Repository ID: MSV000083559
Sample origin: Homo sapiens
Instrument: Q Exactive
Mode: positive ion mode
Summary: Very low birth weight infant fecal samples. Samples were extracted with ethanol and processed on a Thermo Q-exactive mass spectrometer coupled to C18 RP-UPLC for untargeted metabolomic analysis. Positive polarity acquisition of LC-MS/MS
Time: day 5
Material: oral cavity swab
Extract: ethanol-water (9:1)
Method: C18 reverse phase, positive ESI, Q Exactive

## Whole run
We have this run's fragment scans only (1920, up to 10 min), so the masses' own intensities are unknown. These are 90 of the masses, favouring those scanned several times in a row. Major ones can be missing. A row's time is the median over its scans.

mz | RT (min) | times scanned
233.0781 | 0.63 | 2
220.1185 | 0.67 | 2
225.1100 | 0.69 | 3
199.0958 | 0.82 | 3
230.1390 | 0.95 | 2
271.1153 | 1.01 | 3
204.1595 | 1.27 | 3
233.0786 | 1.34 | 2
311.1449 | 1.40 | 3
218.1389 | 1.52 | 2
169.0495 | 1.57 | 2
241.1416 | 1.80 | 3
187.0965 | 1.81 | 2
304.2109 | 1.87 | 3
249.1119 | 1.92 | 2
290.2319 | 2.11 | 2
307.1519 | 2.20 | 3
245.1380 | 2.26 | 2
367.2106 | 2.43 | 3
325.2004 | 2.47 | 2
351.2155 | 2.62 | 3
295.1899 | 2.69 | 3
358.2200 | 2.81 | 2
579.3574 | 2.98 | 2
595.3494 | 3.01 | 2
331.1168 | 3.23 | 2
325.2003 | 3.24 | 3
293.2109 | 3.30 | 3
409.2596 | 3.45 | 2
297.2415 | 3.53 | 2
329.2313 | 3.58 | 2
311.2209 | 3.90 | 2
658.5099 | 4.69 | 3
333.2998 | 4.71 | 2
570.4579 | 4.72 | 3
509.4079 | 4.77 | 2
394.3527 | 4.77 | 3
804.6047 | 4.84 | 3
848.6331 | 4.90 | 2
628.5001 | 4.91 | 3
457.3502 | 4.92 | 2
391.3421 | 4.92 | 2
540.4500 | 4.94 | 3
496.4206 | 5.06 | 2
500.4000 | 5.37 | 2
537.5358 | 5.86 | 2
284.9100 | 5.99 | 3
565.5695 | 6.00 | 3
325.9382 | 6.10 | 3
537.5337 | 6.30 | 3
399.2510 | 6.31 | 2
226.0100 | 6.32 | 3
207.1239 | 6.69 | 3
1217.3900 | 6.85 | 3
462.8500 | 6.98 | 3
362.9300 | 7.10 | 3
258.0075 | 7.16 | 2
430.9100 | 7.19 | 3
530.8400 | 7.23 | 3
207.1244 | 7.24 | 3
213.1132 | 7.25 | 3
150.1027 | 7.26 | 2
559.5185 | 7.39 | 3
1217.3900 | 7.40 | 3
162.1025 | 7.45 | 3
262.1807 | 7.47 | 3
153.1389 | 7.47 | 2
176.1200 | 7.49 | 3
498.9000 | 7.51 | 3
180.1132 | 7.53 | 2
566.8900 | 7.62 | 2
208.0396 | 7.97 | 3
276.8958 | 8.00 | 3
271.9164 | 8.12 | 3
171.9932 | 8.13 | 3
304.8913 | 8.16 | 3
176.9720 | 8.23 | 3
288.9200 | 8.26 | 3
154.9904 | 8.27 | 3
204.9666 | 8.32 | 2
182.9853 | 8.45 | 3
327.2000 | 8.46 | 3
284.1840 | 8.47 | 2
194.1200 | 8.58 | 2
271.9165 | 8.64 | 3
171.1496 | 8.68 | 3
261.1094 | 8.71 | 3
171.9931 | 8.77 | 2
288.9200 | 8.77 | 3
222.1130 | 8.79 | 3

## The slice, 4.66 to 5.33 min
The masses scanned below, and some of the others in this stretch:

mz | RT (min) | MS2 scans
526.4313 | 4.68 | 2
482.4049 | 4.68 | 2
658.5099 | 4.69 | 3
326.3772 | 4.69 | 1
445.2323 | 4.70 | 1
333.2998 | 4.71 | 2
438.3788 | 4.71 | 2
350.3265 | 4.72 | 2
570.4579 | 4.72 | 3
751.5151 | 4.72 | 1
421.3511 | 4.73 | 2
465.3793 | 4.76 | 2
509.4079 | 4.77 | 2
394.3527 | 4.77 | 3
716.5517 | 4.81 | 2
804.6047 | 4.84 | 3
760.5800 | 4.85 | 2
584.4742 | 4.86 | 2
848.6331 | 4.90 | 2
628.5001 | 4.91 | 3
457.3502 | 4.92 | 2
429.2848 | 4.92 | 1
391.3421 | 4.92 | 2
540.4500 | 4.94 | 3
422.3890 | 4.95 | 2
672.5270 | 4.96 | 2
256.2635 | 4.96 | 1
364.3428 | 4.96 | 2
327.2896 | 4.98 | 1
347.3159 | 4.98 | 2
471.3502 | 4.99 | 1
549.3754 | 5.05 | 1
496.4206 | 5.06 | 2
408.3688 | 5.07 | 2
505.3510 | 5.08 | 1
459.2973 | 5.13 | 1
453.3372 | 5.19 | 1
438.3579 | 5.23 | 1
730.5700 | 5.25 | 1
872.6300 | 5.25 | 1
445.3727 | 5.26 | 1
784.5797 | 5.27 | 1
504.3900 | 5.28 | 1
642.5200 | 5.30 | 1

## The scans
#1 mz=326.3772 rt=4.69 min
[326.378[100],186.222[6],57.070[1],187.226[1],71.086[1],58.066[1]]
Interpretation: [M]+ of C22H48N: Didecyl-dimethylammonium, CCCCCCCCCC[N+](C)(C)CCCCCCCCCC, or an isomer much like it. Likely class: Organonitrogen compounds.
Assigned peaks:
57.070 C4H9+
58.066 C3H8N+
71.086 C5H11+
186.222 C12H28N+
326.378 C22H48N+ (precursor)

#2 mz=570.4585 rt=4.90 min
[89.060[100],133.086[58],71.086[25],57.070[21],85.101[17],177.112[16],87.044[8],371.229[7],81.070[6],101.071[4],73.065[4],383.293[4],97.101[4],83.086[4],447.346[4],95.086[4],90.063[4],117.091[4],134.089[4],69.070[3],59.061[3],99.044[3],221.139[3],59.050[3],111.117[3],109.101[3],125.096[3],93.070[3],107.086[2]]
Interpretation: [M+NH4]+ of C29H60O9; a weak lead is CCCCCCCCCCCCCOCCOCCOCCOCCOCCOCCOCCOCCO or something close to it. Likely class: Organooxygen compounds.
Assigned peaks:
57.070 C4H9+
71.086 C5H11+
73.065 C4H9O+
81.070 C6H9+
83.086 C6H11+
85.101 C6H13+
87.044 C4H7O2+
89.060 C4H9O2+
97.101 C7H13+
133.086 C6H13O3+
177.112 C8H17O4+
371.229 C16H35O9+

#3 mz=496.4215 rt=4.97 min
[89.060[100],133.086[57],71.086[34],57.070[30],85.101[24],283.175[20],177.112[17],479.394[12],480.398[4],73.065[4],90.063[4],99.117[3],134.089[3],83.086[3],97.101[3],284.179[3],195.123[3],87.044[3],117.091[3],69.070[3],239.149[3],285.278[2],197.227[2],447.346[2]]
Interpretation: [M+NH4]+ of C26H54O7; a weak lead is 3,6,9,12,15,18-Hexaoxadotriacontan-1-ol, CCCCCCCCCCCCCCOCCOCCOCCOCCOCCOCCO or something close to it. Likely class: Organooxygen compounds.
Assigned peaks:
57.070 C4H9+
71.086 C5H11+
85.101 C6H13+
283.175 C12H27O7+
479.394 C26H55O7+ (loss of NH3)

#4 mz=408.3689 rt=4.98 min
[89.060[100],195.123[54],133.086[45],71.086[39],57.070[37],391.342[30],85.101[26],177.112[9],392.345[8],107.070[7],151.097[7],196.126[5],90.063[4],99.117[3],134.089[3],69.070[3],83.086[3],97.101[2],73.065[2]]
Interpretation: [M+NH4]+ of C22H46O5; a weak lead is 2-[2-[2-(2-tetradecoxyethoxy)ethoxy]ethoxy]ethanol, CCCCCCCCCCCCCCOCCOCCOCCOCCO or something close to it. Likely class: Organooxygen compounds.
Assigned peaks:
57.070 C4H9+
71.086 C5H11+
85.101 C6H13+
107.070 C4H11O3+
151.097 C6H15O4+
195.123 C8H19O5+
391.342 C22H47O5+ (loss of NH3)

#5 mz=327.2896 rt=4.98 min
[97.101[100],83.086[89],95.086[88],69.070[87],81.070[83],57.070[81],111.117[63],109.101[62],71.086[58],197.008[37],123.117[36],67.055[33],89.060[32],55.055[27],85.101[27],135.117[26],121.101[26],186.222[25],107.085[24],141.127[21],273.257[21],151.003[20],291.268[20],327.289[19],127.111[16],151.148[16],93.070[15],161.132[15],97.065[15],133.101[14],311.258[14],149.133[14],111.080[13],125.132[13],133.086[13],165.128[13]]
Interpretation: C20H39O3+; most likely C20H38O3 as [M+H]+. No structure assigned.
Candidates for C20H38O3 [M+H]+, with the chance of each:
ethyl 8-(3-octyloxiran-2-yl)octanoate, CCCCCCCCC1OC1CCCCCCCC(=O)OCC: 0.10
something else: 0.90
Assigned peaks:
55.055 C4H7+
57.070 C4H9+
67.055 C5H7+
69.070 C5H9+
71.086 C5H11+
81.070 C6H9+
83.086 C6H11+
85.101 C6H13+
93.070 C7H9+
95.086 C7H11+
97.065 C6H9O+
97.101 C7H13+
107.085 C8H11+
109.101 C8H13+
111.080 C7H11O+
111.117 C8H15+
121.101 C9H13+
123.117 C9H15+
125.132 C9H17+
127.111 C8H15O+
133.101 C10H13+
135.117 C10H15+
141.127 C9H17O+
149.133 C11H17+
151.148 C11H19+
161.132 C12H17+
165.128 C11H17O+
273.257 C20H33+ (loss of 3 H2O)
291.268 C20H35O+ (loss of 2 H2O)
311.258 C19H35O3+ (loss of CH4)
327.289 C20H39O3+ (precursor)

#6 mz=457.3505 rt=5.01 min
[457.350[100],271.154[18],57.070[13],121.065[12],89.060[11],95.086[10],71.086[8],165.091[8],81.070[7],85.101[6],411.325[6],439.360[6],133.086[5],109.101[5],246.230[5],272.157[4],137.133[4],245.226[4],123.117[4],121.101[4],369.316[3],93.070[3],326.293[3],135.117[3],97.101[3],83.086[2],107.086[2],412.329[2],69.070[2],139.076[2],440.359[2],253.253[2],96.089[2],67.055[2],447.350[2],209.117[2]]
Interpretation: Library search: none. Formula candidates: C26H49O6+ 0.23. Small ions: 137.133 C10H17+, 135.117 C10H15+, 123.117 C9H15+, 121.101 C9H13+, 109.101 C8H13+, 107.086 C8H11+, 97.101 C7H13+, 95.086 C7H11+, 93.070 C7H9+, 89.060 C4H9O2+, 85.101 C6H13+, 83.086 C6H11+, 81.070 C6H9+, 71.086 C5H11+, 69.070 C5H9+, 67.055 C5H7+, 57.070 C4H9+.

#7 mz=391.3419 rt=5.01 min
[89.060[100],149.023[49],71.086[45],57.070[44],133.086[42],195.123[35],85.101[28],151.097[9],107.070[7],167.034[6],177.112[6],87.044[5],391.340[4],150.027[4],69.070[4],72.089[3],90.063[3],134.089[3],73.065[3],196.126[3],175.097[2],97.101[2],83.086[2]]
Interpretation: C22H47O5+; most likely C22H46O5 as [M+H]+. No structure assigned. Likely class: Organooxygen compounds.
Candidates for C22H46O5 [M+H]+, with the chance of each:
2-[2-[2-(2-tetradecoxyethoxy)ethoxy]ethoxy]ethanol, CCCCCCCCCCCCCCOCCOCCOCCOCCO: 0.46
something else: 0.54
Assigned peaks:
57.070 C4H9+
71.086 C5H11+
85.101 C6H13+
87.044 C4H7O2+
107.070 C4H11O3+
151.097 C6H15O4+
195.123 C8H19O5+
391.340 C22H47O5+ (precursor)

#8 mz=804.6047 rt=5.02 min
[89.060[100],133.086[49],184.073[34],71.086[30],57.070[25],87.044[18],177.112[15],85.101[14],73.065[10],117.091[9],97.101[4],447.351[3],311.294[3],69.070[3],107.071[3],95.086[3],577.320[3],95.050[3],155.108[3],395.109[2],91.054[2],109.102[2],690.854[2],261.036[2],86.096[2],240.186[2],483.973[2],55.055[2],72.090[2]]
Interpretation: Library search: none. No confident formula. Small ions: 89.060 C4H9O2+, 87.044 C4H7O2+, 85.101 C6H13+, 71.086 C5H11+, 57.070 C4H9+.

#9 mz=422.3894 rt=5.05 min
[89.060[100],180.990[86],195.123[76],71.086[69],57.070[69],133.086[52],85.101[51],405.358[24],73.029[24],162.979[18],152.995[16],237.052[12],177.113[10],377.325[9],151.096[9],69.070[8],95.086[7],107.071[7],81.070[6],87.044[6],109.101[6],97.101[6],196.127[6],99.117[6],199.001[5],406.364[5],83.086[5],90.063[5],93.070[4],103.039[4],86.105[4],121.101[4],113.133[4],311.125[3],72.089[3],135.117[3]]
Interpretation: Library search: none. No confident formula. Small ions: 109.101 C8H13+, 107.071 C4H11O3+, 99.117 C7H15+, 97.101 C7H13+, 95.086 C7H11+, 89.060 C4H9O2+, 87.044 C4H7O2+, 85.101 C6H13+, 83.086 C6H11+, 81.070 C6H9+, 73.029 C3H5O2+, 71.086 C5H11+, 69.070 C5H9+, 57.070 C4H9+.

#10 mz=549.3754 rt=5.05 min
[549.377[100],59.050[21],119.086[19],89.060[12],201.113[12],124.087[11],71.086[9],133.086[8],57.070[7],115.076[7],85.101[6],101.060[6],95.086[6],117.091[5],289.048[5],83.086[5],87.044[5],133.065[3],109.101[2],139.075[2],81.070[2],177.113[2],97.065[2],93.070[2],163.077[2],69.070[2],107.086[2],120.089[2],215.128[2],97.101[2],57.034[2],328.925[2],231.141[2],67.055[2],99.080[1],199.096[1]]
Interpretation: C30H54NaO7+; most likely C30H54O7 as [M+Na]+. No structure assigned. Another ion of the same compound would help confirm this.
Assigned peaks:
57.034 C3H5O+
57.070 C4H9+
59.050 C3H7O+
67.055 C5H7+
69.070 C5H9+
71.086 C5H11+
81.070 C6H9+
83.086 C6H11+
85.101 C6H13+
87.044 C4H7O2+
93.070 C7H9+
95.086 C7H11+
97.065 C6H9O+
97.101 C7H13+
99.080 C6H11O+
101.060 C5H9O2+
107.086 C8H11+
109.101 C8H13+
115.076 C6H11O2+
117.091 C6H13O2+
119.086 C9H11+
133.065 C9H9O+
139.075 C8H11O2+
163.077 C10H11O2+
199.096 C10H15O4+
201.113 C10H17O4+
215.128 C11H19O4+
549.377 C30H54NaO7+ (precursor)

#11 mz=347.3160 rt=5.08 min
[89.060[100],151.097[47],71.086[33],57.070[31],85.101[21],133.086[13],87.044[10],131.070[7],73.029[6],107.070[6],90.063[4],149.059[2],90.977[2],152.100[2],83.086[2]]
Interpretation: [M+H]+ of C20H42O4; probably 2-[2-(2-tetradecoxyethoxy)ethoxy]ethanol, CCCCCCCCCCCCCCOCCOCCOCCO or a near isomer. Likely class: Organooxygen compounds.
Assigned peaks:
57.070 C4H9+
71.086 C5H11+
73.029 C3H5O2+
85.101 C6H13+
87.044 C4H7O2+
107.070 C4H11O3+
131.070 C6H11O3+
151.097 C6H15O4+

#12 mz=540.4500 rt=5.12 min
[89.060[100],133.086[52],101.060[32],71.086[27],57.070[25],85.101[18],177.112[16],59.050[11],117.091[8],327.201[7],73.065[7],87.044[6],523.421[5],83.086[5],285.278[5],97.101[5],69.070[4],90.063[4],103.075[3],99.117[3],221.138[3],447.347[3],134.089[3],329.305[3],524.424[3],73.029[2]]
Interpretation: [M+NH4]+ of C28H58O8; a weak lead is CCCCCCCCCCCCCCOCCOCCOCCOCCOCCOCCOCCO or something close to it. Likely class: Organooxygen compounds. This scan alone may not settle the call.
Candidates for C28H58O8 [M+NH4]+, with the chance of each:
CCCCCCCCCCCCCCOCCOCCOCCOCCOCCOCCOCCO: 0.23
CCCCCCCCCCCCOCC(C)OCC(C)OCCOCCOCCOCCOCCO: 0.14
CCCCCCCCCCCCCOCC(C)OCCOCCOCCOCCOCCOCCO: 0.08
something else: 0.55
Assigned peaks:
57.070 C4H9+
59.050 C3H7O+
71.086 C5H11+
73.065 C4H9O+
83.086 C6H11+
85.101 C6H13+
87.044 C4H7O2+
97.101 C7H13+
101.060 C5H9O2+
117.091 C6H13O2+
285.278 C18H37O2+
327.201 C14H31O8+
523.421 C28H59O8+ (loss of NH3)

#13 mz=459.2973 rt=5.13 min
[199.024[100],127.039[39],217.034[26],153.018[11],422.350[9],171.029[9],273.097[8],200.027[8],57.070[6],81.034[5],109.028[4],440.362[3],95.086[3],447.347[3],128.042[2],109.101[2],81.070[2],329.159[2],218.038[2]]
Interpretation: C24H43O8+; most likely C24H42O8 as [M+H]+. No structure assigned.
Candidates for C24H42O8 [M+H]+, with the chance of each:
tetrabutyl butane-1,2,3,4-tetracarboxylate, CCCCOC(=O)CC(C(=O)OCCCC)C(CC(=O)OCCCC)C(=O)OCCCC: 0.37
tetrakis(2-methylpropyl) butane-1,2,3,4-tetracarboxylate, CC(C)COC(=O)CC(C(=O)OCC(C)C)C(CC(=O)OCC(C)C)C(=O)OCC(C)C: 0.13
tetrabutan-2-yl butane-1,2,3,4-tetracarboxylate, CCC(C)OC(=O)CC(C(=O)OC(C)CC)C(CC(=O)OC(C)CC)C(=O)OC(C)CC: 0.04
tetratert-butyl butane-1,2,3,4-tetracarboxylate, CC(C)(C)OC(=O)CC(C(=O)OC(C)(C)C)C(CC(=O)OC(C)(C)C)C(=O)OC(C)(C)C: 0.03
something else: 0.43
Assigned peaks:
57.070 C4H9+
81.034 C5H5O+
127.039 C6H7O3+
153.018 C7H5O4+
171.029 C7H7O5+
199.024 C8H7O6+
217.034 C8H9O7+
273.097 C12H17O7+

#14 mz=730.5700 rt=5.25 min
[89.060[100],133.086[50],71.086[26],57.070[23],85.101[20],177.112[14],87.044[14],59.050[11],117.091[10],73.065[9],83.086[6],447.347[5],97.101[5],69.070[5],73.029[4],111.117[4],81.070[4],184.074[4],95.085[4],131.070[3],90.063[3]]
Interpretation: [M+NH4]+ of C37H76O12; a weak lead is CCCCCCCCCCCCCCCOCCOCCOCCOCCOCCOCCOCCOCCOCCOCCOCCO or something close to it.
Assigned peaks:
57.070 C4H9+
59.050 C3H7O+
69.070 C5H9+
71.086 C5H11+
73.029 C3H5O2+
73.065 C4H9O+
83.086 C6H11+
85.101 C6H13+
87.044 C4H7O2+
89.060 C4H9O2+
97.101 C7H13+
111.117 C8H15+
117.091 C6H13O2+
133.086 C6H13O3+
177.112 C8H17O4+

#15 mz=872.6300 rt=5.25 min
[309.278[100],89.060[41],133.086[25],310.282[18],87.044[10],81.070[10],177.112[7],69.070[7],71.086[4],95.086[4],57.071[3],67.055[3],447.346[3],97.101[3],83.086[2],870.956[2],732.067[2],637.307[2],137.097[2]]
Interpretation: C44H90NO15+; most likely C44H86O15 as [M+NH4]+. No structure assigned.
Candidates for C44H86O15 [M+NH4]+, with the chance of each:
CCCCCCCCC=CCCCCCCCC(=O)OCCOCCOCCOCCOCCOCCOCCOCCOCCOCCOCCOCCOCCO (in silico): 0.20
something else: 0.80
Assigned peaks:
69.070 C5H9+
71.086 C5H11+
81.070 C6H9+
87.044 C4H7O2+
89.060 C4H9O2+
133.086 C6H13O3+
177.112 C8H17O4+
309.278 C20H37O2+

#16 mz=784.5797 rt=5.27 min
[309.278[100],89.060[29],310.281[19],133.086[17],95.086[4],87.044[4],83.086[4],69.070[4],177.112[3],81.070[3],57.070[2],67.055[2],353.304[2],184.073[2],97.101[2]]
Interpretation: C40H82NO13+; most likely C40H78O13 as [M+NH4]+. No structure assigned.
Candidates for C40H78O13 [M+NH4]+, with the chance of each:
CCCCCCCCC=CCCCCCCCC(=O)OCCOCCOCCOCCOCCOCCOCCOCCOCCOCCOCCO (in silico): 0.20
something else: 0.80
Assigned peaks:
89.060 C4H9O2+
95.086 C7H11+
133.086 C6H13O3+
309.278 C20H37O2+

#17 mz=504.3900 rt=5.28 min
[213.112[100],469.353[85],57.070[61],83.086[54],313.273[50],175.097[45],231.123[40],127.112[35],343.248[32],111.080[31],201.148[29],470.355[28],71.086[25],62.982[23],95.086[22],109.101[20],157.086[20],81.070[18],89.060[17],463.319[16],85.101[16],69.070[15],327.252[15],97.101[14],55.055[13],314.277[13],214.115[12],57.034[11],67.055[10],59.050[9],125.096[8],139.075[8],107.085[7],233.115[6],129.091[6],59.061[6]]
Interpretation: C27H54NO7+; most likely C27H50O7 as [M+NH4]+. No structure assigned. Likely class: Glycerolipids.
Assigned peaks:
55.055 C4H7+
57.034 C3H5O+
57.070 C4H9+
59.050 C3H7O+
67.055 C5H7+
69.070 C5H9+
71.086 C5H11+
81.070 C6H9+
83.086 C6H11+
85.101 C6H13+
95.086 C7H11+
97.101 C7H13+
107.085 C8H11+
109.101 C8H13+
111.080 C7H11O+
125.096 C8H13O+
127.112 C8H15O+
129.091 C7H13O2+
139.075 C8H11O2+
157.086 C8H13O3+
175.097 C8H15O4+
201.148 C11H21O3+
213.112 C11H17O4+
231.123 C11H19O5+
313.273 C19H37O3+
327.252 C19H35O4+
343.248 C19H35O5+
469.353 C27H49O6+ (loss of H2O + NH3)

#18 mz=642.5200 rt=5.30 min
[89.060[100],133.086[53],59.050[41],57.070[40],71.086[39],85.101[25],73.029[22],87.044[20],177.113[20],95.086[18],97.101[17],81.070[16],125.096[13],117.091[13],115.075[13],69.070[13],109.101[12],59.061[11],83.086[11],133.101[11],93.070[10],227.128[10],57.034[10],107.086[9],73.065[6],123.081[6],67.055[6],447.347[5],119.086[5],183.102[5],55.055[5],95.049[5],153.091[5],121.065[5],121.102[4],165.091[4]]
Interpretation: C33H72NO10+; most likely C33H68O10 as [M+NH4]+. No structure assigned. Likely class: Organooxygen compounds.
Assigned peaks:
55.055 C4H7+
57.034 C3H5O+
57.070 C4H9+
59.050 C3H7O+
67.055 C5H7+
69.070 C5H9+
71.086 C5H11+
73.029 C3H5O2+
73.065 C4H9O+
81.070 C6H9+
83.086 C6H11+
85.101 C6H13+
87.044 C4H7O2+
89.060 C4H9O2+
93.070 C7H9+
95.049 C6H7O+
95.086 C7H11+
97.101 C7H13+
107.086 C8H11+
109.101 C8H13+
115.075 C6H11O2+
117.091 C6H13O2+
119.086 C9H11+
121.065 C8H9O+
121.102 C9H13+
123.081 C8H11O+
125.096 C8H13O+
133.086 C6H13O3+
133.101 C10H13+
153.091 C9H13O2+
165.091 C10H13O2+
177.113 C8H17O4+
183.102 C10H15O3+
227.128 C12H19O4+

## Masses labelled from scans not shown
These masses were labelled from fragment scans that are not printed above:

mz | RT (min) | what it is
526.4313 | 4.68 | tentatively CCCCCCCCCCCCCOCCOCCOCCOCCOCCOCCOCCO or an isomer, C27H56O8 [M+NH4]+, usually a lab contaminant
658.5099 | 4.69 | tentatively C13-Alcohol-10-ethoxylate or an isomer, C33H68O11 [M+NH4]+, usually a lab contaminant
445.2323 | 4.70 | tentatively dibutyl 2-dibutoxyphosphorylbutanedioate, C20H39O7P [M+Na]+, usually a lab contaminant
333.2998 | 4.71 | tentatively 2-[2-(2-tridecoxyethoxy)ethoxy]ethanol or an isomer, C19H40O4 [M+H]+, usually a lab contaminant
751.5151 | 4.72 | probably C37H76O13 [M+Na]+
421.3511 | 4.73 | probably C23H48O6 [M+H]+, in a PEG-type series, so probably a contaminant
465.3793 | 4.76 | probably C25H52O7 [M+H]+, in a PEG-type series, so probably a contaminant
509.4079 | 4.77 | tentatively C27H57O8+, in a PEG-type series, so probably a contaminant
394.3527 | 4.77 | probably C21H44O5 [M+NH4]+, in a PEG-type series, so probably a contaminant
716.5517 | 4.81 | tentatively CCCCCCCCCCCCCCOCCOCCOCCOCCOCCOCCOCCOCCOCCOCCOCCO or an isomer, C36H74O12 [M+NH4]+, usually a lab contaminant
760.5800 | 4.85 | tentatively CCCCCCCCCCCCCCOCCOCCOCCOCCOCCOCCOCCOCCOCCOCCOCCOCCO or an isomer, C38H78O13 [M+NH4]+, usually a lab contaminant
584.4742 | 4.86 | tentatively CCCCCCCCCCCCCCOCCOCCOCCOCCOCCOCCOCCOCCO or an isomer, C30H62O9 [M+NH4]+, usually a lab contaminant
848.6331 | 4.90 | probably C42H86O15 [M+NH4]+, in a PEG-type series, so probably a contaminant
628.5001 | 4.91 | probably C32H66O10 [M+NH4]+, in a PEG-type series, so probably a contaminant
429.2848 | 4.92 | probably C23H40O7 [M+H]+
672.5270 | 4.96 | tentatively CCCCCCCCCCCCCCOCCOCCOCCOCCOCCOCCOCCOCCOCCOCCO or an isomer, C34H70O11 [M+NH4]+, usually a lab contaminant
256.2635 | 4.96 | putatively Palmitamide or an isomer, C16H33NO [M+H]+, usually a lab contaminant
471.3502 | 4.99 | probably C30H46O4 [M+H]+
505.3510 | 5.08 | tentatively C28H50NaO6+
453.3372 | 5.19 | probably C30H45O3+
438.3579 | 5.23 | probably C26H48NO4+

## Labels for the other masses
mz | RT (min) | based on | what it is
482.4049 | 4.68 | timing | probably [M+NH4]+ of the molecule that gives 465.3793 (C25H52O7), in a PEG-type series, so probably a contaminant
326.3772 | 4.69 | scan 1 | Didecyl-dimethylammonium or an isomer, C22H48N [M]+, usually a lab contaminant
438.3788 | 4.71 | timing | probably [M+NH4]+ of the molecule that gives 421.3511 (C23H48O6), in a PEG-type series, so probably a contaminant
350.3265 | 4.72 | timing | probably [M+NH4]+ of the molecule that gives 333.2998 (tentatively 2-[2-(2-tridecoxyethoxy)ethoxy]ethanol or an isomer), usually a lab contaminant
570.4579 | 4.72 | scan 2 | tentatively CCCCCCCCCCCCCOCCOCCOCCOCCOCCOCCOCCOCCO or an isomer, C29H60O9 [M+NH4]+, usually a lab contaminant
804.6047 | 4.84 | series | probably an ethoxylated polymer, in a series with steps of C2H4O
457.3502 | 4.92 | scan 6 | unknown
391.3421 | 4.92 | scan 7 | probably C22H46O5 [M+H]+
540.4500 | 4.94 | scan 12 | tentatively CCCCCCCCCCCCCCOCCOCCOCCOCCOCCOCCOCCO or an isomer, C28H58O8 [M+NH4]+, usually a lab contaminant
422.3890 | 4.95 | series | probably an ethoxylated polymer, in a series with steps of C2H4O
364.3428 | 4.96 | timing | probably [M+NH4]+ of the molecule that gives 347.3159 (likely 2-[2-(2-tetradecoxyethoxy)ethoxy]ethanol or an isomer), usually a lab contaminant
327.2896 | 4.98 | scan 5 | probably C20H38O3 [M+H]+
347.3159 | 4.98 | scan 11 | likely 2-[2-(2-tetradecoxyethoxy)ethoxy]ethanol or an isomer, C20H42O4 [M+H]+, usually a lab contaminant
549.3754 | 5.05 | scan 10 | probably C30H54O7 [M+Na]+
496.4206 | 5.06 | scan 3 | tentatively 3,6,9,12,15,18-Hexaoxadotriacontan-1-ol or an isomer, C26H54O7 [M+NH4]+, usually a lab contaminant
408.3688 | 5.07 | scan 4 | tentatively 2-[2-[2-(2-tetradecoxyethoxy)ethoxy]ethoxy]ethanol or an isomer, C22H46O5 [M+NH4]+, usually a lab contaminant
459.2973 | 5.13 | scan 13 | probably C24H42O8 [M+H]+
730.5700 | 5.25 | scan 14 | tentatively CCCCCCCCCCCCCCCOCCOCCOCCOCCOCCOCCOCCOCCOCCOCCOCCO or an isomer, C37H76O12 [M+NH4]+, usually a lab contaminant
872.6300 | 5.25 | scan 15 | probably C44H86O15 [M+NH4]+
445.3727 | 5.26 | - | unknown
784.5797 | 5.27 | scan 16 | probably C40H78O13 [M+NH4]+
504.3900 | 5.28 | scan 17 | probably C27H50O7 [M+NH4]+
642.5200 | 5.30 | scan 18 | probably C33H68O10 [M+NH4]+

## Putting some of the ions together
- At 4.71 min, 2 masses probably come from one molecule, tentatively 2-[2-(2-tridecoxyethoxy)ethoxy]ethanol or an isomer (C19H40O4), usually a lab contaminant: 333.2998 [M+H]+ and 350.3265 [M+NH4]+.
- At 4.73 min, 2 masses probably come from one molecule, C23H48O6, in a PEG-type series, so probably a contaminant: 421.3511 [M+H]+ and 438.3788 [M+NH4]+.
- At 4.76 min, 2 masses probably come from one molecule, C25H52O7, in a PEG-type series, so probably a contaminant: 465.3793 [M+H]+ and 482.4049 [M+NH4]+.
- At 4.98 min, 2 masses probably come from one molecule, likely 2-[2-(2-tetradecoxyethoxy)ethoxy]ethanol or an isomer (C20H42O4), usually a lab contaminant: 347.3159 [M+H]+ and 364.3428 [M+NH4]+.